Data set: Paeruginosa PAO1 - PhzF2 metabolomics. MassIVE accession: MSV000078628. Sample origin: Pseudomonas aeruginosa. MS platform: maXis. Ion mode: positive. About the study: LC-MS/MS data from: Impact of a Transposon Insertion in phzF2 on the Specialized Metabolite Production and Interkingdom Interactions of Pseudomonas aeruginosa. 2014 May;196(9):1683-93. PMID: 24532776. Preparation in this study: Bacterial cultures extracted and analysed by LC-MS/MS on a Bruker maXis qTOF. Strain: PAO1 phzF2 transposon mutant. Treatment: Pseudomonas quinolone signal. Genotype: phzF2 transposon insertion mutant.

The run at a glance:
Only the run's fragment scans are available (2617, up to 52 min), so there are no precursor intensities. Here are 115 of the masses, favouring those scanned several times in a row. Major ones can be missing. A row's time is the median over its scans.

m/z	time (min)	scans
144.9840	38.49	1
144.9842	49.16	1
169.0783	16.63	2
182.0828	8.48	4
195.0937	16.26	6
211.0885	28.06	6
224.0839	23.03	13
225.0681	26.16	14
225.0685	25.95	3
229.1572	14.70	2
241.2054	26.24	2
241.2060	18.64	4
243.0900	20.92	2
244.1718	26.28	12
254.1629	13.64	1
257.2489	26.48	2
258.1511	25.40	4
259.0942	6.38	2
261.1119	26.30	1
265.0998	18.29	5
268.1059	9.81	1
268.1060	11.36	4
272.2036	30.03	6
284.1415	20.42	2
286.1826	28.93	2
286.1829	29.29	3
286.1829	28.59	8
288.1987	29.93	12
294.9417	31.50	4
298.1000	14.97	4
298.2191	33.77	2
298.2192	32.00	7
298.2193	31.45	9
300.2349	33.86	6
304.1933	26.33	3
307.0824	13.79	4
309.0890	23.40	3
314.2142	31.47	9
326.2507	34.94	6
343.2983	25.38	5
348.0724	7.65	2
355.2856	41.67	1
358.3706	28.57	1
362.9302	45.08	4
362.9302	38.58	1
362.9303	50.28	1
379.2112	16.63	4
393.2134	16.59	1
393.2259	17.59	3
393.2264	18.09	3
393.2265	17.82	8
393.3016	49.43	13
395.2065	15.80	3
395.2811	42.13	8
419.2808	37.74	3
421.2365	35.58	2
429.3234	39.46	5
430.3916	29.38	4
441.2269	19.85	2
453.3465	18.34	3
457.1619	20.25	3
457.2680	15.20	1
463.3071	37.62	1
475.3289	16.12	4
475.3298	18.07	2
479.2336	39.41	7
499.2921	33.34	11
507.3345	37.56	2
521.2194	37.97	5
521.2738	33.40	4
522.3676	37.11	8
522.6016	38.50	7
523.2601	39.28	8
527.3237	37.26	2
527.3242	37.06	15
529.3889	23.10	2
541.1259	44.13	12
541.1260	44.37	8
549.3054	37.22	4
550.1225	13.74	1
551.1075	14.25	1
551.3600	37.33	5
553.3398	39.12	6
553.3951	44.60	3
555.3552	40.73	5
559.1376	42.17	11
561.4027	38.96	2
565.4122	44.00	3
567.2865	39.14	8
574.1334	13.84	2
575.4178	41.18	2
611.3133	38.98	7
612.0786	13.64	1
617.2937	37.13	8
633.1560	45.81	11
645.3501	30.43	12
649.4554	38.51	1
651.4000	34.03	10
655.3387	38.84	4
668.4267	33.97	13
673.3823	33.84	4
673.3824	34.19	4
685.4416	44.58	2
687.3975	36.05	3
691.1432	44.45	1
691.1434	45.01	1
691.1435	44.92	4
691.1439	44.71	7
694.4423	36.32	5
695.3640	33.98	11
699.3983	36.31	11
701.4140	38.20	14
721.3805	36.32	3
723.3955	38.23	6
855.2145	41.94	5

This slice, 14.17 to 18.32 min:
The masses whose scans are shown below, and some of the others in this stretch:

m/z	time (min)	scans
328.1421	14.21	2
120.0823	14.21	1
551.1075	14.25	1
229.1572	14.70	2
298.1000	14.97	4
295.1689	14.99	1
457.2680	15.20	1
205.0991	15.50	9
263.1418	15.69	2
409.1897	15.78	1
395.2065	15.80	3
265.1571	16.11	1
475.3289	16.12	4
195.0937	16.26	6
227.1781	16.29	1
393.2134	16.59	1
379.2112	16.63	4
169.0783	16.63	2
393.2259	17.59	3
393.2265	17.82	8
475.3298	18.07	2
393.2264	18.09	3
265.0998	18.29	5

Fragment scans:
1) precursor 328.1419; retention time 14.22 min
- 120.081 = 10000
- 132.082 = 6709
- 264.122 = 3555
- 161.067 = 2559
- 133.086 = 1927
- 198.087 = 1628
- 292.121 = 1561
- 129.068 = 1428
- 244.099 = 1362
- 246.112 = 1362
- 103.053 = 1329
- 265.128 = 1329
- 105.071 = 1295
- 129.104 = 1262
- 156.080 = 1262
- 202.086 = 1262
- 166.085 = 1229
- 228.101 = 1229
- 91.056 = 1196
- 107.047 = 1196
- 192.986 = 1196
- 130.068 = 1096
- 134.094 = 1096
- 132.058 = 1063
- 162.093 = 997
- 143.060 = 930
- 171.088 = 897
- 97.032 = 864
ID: C15H22NO7+; most likely C15H21NO7 as [M+H]+. No structure assigned. Confidence 0.76.
Assigned peaks:
91.056 C7H7+
103.053 C8H7+
105.071 C8H9+
120.081 C8H10N+
132.082 C9H10N+
156.080 C11H10N+
162.093 C10H12NO+
166.085 C9H12NO2+
202.086 C12H12NO2+
228.101 C14H14NO2+
244.099 C14H14NO3+
246.112 C14H16NO3+
264.122 C14H18NO4+ (loss of CH2O2 + H2O)
292.121 C15H18NO5+ (loss of 2 H2O)

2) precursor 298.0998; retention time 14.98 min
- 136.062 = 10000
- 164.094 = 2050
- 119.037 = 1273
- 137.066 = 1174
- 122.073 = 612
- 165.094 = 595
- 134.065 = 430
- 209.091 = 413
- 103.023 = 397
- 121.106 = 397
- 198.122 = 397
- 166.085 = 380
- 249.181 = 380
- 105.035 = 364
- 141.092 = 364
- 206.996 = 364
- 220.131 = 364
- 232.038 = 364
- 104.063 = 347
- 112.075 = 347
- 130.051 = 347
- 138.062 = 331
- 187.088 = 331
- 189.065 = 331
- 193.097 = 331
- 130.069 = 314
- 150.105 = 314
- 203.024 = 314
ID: C11H16N5O3S+; most likely C11H15N5O3S as [M+H]+. No structure assigned. Confidence 0.72.
Assigned peaks:
136.062 C5H6N5+
164.094 C7H10N5+

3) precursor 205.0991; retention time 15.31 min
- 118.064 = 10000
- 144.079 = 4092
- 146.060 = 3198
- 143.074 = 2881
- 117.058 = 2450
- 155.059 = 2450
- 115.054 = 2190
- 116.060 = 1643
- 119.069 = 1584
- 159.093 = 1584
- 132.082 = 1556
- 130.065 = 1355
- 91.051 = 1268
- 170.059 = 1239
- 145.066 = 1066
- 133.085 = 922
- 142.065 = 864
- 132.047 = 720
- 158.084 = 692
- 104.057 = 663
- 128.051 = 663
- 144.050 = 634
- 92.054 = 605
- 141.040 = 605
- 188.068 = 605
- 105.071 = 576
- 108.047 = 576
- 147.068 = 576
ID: Tentatively Tryptophan, NC(Cc1c[nH]c2ccccc12)C(=O)O (C11H12N2O2, [M+H]+). Confidence 0.69.
Chance of each structure for C11H12N2O2 [M+H]+:
Tryptophan, NC(Cc1c[nH]c2ccccc12)C(=O)O, p=0.69
none of these, p=0.31
Assigned peaks:
91.051 C2H7N2O2+
105.071 C8H9+
115.054 C9H7+ (loss of C2H6N2O2)
118.064 C8H8N+ (loss of C3H5NO2)
128.051 C9H6N+ (loss of C2H7NO2)
130.065 C9H8N+ (loss of C2H5NO2)
132.082 C9H10N+ (loss of C2H3NO2)
142.065 C10H8N+ (loss of CH5NO2)
145.066 C10H9O+ (loss of CH4N2O)
146.060 C9H8NO+ (loss of C2H5NO)
155.059 C10H7N2+
159.093 C10H11N2+ (loss of CH2O2)
170.059 C11H8NO+ (loss of H2O + NH3)

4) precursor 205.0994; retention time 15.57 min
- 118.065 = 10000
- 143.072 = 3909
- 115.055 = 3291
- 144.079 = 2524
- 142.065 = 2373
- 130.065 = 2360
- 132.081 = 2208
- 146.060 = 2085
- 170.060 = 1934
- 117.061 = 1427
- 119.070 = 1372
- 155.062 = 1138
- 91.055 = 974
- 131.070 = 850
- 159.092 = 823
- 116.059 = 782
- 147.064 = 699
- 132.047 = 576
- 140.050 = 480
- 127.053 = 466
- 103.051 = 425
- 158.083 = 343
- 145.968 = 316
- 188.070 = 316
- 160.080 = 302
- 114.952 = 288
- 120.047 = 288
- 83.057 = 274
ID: Tentatively Tryptophan, NC(Cc1c[nH]c2ccccc12)C(=O)O (C11H12N2O2, [M+H]+). Confidence 0.51.
Chance of each structure for C11H12N2O2 [M+H]+:
Tryptophan, NC(Cc1c[nH]c2ccccc12)C(=O)O, p=0.51
none of these, p=0.49
Assigned peaks:
91.055 C7H7+
103.051 C3H7N2O2+
115.055 C9H7+ (loss of C2H6N2O2)
118.065 C8H8N+ (loss of C3H5NO2)
130.065 C9H8N+ (loss of C2H5NO2)
132.081 C9H10N+ (loss of C2H3NO2)
140.050 C10H6N+
142.065 C10H8N+ (loss of CH5NO2)
146.060 C9H8NO+ (loss of C2H5NO)
155.062 C10H7N2+
159.092 C10H11N2+ (loss of CH2O2)
170.060 C11H8NO+ (loss of H2O + NH3)

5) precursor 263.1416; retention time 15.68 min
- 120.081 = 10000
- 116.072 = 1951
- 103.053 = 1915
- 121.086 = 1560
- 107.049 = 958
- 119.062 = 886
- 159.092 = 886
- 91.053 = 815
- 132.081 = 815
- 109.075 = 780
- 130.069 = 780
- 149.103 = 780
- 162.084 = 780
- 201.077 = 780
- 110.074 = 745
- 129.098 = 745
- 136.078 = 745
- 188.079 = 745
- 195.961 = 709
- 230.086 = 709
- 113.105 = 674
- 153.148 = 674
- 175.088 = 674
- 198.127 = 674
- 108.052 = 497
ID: C14H19N2O3+; most likely C14H18N2O3 as [M+H]+. No structure assigned. A better scan would help confirm this. Confidence 0.79.
Assigned peaks:
91.053 C7H7+
103.053 C8H7+
107.049 C7H7O+
109.075 C6H9N2+
116.072 C5H10NO2+
120.081 C8H10N+
132.081 C9H10N+
159.092 C10H11N2+
175.088 C10H11N2O+ (loss of C4H8O2)

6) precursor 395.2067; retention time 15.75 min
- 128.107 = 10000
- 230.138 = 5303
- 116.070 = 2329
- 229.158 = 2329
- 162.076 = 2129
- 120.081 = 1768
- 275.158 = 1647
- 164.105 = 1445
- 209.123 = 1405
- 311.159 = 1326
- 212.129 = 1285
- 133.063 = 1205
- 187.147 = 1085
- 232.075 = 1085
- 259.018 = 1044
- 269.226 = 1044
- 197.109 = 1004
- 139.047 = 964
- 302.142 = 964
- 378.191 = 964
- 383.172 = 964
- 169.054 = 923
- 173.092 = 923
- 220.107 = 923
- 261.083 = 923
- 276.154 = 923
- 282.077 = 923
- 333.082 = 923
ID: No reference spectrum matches. No formula scored well. Low-mass fragments fit 120.081 C8H10N+, 116.070 C5H10NO2+.

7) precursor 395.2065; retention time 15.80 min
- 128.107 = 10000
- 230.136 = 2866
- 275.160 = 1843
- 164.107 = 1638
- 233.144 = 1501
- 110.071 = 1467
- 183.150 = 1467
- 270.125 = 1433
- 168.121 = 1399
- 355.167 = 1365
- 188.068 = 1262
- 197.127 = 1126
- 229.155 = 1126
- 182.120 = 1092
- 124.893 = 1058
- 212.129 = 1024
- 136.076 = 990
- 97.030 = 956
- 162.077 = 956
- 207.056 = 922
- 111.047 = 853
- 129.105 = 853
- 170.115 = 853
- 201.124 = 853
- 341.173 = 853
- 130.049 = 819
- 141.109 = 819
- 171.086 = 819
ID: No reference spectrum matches. No formula scored well. Low-mass fragments fit 97.030 C5H5O2+.

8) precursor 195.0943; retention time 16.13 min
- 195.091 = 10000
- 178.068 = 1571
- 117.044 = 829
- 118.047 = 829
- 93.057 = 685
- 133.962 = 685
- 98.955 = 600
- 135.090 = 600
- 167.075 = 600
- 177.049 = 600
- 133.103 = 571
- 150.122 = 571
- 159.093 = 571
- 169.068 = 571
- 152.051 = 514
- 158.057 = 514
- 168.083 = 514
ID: Best ion formula, uncertain: C13H11N2+. A better scan would help confirm this.

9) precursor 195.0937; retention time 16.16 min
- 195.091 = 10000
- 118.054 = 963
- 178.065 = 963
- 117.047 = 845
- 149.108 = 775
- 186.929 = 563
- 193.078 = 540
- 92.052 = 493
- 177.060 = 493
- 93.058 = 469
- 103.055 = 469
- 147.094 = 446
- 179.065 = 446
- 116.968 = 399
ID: Best ion formula, uncertain: C13H11N2+.

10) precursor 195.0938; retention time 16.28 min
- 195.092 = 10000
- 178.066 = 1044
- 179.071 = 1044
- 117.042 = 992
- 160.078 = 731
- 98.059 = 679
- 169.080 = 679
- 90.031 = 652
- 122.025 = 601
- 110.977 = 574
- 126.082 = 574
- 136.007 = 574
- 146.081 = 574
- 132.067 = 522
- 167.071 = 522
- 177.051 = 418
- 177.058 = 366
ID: The ion is C13H11N2+. A better scan would help confirm this.

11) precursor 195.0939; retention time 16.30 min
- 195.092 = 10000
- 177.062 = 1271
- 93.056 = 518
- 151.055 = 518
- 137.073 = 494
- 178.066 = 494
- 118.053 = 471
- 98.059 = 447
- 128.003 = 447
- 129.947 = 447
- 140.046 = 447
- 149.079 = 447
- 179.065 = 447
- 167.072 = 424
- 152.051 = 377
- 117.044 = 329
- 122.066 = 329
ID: Best ion formula, uncertain: C13H11N2+.

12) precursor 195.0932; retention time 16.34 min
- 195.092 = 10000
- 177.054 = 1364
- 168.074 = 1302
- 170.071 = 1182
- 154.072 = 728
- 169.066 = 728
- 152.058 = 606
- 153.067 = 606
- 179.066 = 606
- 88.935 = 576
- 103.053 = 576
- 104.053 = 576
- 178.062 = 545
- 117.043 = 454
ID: Best ion formula, uncertain: C13H11N2+.

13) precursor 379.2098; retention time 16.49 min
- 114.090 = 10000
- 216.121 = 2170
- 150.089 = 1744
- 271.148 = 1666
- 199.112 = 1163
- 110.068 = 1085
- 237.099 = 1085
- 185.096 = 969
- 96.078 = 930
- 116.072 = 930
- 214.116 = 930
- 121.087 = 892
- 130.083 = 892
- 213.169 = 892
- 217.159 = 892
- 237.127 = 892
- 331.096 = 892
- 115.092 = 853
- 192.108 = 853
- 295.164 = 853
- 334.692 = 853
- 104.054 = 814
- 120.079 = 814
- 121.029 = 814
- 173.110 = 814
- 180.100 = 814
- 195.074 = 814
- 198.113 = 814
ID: Best ion formula, uncertain: C16H31N2O8+. A better scan would help confirm this. Confidence 0.69.
Assigned peaks:
114.090 C6H12NO+
116.072 C5H10NO2+
121.029 C7H5O2+
121.087 C5H13O3+
185.096 C13H13O+
198.113 C10H16NO3+
199.112 C14H15O+
217.159 C15H21O+
237.099 C9H17O7+
271.148 C9H23N2O7+
295.164 C15H23N2O4+

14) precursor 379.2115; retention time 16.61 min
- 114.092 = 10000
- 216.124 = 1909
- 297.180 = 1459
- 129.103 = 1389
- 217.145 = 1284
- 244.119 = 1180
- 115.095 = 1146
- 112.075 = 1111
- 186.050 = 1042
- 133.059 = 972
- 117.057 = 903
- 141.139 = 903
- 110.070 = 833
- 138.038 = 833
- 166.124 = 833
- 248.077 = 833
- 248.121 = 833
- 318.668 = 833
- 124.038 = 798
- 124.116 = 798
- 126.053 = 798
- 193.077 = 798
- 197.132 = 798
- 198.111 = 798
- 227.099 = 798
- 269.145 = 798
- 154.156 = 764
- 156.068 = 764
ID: Best ion formula, uncertain: C16H31N2O8+. A better scan would help confirm this. Confidence 0.63.
Assigned peaks:
112.075 C6H10NO+
114.092 C6H12NO+
124.038 C6H6NO2+
129.103 C6H13N2O+
141.139 C8H17N2+
166.124 C10H16NO+
193.077 C13H9N2+
197.132 C15H17+
198.111 C10H16NO3+
216.124 C10H18NO4+
217.145 C11H21O4+
244.119 C11H18NO5+
248.077 C9H14NO7+
297.180 C15H25N2O4+

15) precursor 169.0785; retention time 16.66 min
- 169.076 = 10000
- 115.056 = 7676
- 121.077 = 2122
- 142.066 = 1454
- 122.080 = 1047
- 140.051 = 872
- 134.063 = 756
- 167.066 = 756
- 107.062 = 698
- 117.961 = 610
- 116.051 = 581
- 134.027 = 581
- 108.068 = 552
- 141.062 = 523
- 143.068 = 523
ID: C11H9N2+; most likely C11H8N2 as [M+H]+. No structure assigned. Confidence 0.89.
Assigned peaks:
115.056 C9H7+ (loss of C2H2N2)
116.051 C8H6N+ (loss of C3H3N)
140.051 C10H6N+ (loss of CH3N)
142.066 C10H8N+ (loss of HCN)
169.076 C11H9N2+ (precursor)

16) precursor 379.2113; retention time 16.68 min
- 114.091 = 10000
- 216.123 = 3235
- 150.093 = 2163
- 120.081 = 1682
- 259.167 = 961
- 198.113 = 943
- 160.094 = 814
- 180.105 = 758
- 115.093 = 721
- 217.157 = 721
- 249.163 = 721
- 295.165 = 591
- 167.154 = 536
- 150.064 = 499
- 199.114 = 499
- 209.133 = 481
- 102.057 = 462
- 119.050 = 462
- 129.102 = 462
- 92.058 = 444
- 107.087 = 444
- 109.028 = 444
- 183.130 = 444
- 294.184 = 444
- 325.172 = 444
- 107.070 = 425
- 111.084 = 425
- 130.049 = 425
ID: Best ion formula, uncertain: C16H31N2O8+. A better scan would help confirm this. Confidence 0.65.
Assigned peaks:
102.057 C4H8NO2+
107.070 C4H11O3+
107.087 C8H11+
109.028 C6H5O2+
114.091 C6H12NO+
119.050 C8H7O+
120.081 C8H10N+
129.102 C6H13N2O+
130.049 C5H8NO3+
150.093 C9H12NO+
167.154 C10H19N2+
198.113 C10H16NO3+
199.114 C14H15O+
216.123 C10H18NO4+
217.157 C15H21O+
249.163 C14H21N2O2+
259.167 C12H23N2O4+
295.165 C15H23N2O4+

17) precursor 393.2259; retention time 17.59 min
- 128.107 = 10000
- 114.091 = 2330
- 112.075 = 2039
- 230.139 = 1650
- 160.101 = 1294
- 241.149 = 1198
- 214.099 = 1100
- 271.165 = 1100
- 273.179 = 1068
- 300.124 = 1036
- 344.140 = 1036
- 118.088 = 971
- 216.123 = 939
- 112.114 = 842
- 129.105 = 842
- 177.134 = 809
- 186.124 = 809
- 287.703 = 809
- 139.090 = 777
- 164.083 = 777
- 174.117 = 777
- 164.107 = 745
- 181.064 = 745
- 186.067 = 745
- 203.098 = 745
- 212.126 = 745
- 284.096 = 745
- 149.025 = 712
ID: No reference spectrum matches. No formula scored well. Low-mass fragments fit 112.114 C7H14N+.

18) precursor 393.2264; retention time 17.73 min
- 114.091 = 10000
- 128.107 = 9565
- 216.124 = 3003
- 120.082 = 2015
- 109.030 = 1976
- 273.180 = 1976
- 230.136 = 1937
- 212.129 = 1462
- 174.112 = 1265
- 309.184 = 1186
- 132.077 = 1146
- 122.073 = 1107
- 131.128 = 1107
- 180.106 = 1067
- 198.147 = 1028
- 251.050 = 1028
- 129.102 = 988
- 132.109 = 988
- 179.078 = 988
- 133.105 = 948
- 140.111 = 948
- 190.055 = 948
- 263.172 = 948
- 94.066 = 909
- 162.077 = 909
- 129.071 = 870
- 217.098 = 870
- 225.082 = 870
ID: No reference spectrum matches. No formula scored well. Low-mass fragments fit 131.128 C5H15N4+, 129.071 C10H9+, 120.082 C8H10N+, 94.066 C6H8N+.

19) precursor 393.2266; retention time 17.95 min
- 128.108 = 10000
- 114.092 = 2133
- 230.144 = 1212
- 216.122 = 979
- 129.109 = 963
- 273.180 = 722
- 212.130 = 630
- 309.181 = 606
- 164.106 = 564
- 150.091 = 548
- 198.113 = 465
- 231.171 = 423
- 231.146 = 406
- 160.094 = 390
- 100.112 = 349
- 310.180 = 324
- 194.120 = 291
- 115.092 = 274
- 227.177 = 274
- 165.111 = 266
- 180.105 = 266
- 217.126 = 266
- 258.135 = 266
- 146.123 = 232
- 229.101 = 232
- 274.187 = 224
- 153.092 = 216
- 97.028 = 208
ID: Best ion formula, uncertain: C17H33N2O8+. Confidence 0.69.
Assigned peaks:
114.092 C6H12NO+
128.108 C7H14NO+
150.091 C9H12NO+
164.106 C10H14NO+
198.113 C10H16NO3+
212.130 C11H18NO3+
216.122 C10H18NO4+
231.171 C11H23N2O3+
273.180 C13H25N2O4+
309.181 C16H25N2O4+

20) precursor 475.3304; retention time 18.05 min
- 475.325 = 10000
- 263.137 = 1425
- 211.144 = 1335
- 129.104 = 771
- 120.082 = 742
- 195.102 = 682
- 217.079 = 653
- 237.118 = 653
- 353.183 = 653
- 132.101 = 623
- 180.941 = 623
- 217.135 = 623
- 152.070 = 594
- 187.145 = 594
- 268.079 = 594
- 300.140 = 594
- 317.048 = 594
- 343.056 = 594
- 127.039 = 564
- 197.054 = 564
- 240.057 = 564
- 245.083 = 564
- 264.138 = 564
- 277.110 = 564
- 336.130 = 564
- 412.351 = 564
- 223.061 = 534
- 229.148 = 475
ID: Best ion formula, uncertain: C24H44N4NaO4+. This ion alone may not settle the call. Confidence 0.52.
Assigned peaks:
120.082 C8H10N+
127.039 C6H7O3+
129.104 C6H13N2O+
132.101 C6H14NO2+
195.102 C11H15O3+
197.054 C6H10N2NaO4+
217.135 C13H17N2O+
263.137 C12H20N2NaO3+
475.325 C24H44N4NaO4+ (precursor)

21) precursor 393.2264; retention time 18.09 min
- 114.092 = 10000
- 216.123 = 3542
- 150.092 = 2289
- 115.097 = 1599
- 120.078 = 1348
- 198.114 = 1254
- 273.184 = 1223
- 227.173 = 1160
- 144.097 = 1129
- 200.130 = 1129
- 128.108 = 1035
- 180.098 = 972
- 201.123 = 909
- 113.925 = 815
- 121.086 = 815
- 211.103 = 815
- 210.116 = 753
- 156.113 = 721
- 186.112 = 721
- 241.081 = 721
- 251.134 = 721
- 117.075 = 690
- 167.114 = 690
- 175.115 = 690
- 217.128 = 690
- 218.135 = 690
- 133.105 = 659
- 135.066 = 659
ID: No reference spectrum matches. No formula scored well. Low-mass fragments fit 121.086 C5H13O3+.

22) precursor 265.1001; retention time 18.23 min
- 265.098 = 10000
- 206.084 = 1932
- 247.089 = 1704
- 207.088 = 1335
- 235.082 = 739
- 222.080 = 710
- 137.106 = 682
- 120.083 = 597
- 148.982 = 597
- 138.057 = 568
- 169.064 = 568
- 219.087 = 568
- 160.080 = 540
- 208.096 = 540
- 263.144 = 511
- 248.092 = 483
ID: Best ion formula, uncertain: C16H13N2O2+.

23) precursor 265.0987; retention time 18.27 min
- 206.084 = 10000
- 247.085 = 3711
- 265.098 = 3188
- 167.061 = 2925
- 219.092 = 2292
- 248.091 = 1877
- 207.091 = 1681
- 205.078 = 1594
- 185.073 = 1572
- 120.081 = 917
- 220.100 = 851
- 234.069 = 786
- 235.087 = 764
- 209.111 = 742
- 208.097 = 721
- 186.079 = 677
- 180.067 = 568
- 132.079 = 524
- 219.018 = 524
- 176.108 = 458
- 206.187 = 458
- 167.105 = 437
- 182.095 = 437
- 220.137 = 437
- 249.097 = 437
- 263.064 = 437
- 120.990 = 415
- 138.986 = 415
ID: [M+H]+ of C16H12N2O2, probably Perlolyrine, OCc1ccc(-c2nccc3c2[nH]c2ccccc23)o1. Confidence 0.71.
Chance of each structure for C16H12N2O2 [M+H]+:
Perlolyrine, OCc1ccc(-c2nccc3c2[nH]c2ccccc23)o1, p=0.71
none of these, p=0.29
Assigned peaks:
167.061 C11H7N2+ (loss of C5H6O2)
182.095 C13H12N+ (loss of C3HNO2)
185.073 C11H9N2O+ (loss of C5H4O)
205.078 C14H9N2+ (loss of C2H4O2)
207.091 C14H11N2+ (loss of C2H2O2)
219.092 C15H11N2+ (loss of CH2O2)
235.087 C15H11N2O+ (loss of CH2O)
247.085 C16H11N2O+ (loss of H2O)
265.098 C16H13N2O2+ (precursor)

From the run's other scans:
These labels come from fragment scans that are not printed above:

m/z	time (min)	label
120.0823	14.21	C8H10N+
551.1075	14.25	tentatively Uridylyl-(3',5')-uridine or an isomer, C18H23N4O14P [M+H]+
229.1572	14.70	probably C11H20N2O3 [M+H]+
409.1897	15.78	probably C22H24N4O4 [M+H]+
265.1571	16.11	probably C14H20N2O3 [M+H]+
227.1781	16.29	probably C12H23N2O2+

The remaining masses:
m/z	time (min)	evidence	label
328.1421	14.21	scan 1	probably C15H21NO7 [M+H]+
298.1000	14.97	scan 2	probably C11H15N5O3S [M+H]+
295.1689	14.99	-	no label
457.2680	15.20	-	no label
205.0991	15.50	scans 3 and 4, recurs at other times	tentatively Tryptophan, C11H12N2O2 [M+H]+ (perhaps background, or a peak's tail)
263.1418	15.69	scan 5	probably C14H18N2O3 [M+H]+
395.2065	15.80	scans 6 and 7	no label
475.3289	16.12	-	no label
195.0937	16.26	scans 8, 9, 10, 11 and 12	tentatively C13H11N2+
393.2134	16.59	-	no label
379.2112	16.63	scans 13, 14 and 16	tentatively C16H31N2O8+
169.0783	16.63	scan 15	probably C11H8N2 [M+H]+
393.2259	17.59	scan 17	no label
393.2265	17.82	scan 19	tentatively C17H33N2O8+
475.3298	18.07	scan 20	tentatively C24H44N4NaO4+
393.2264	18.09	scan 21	no label
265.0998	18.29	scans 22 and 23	likely Perlolyrine, C16H12N2O2 [M+H]+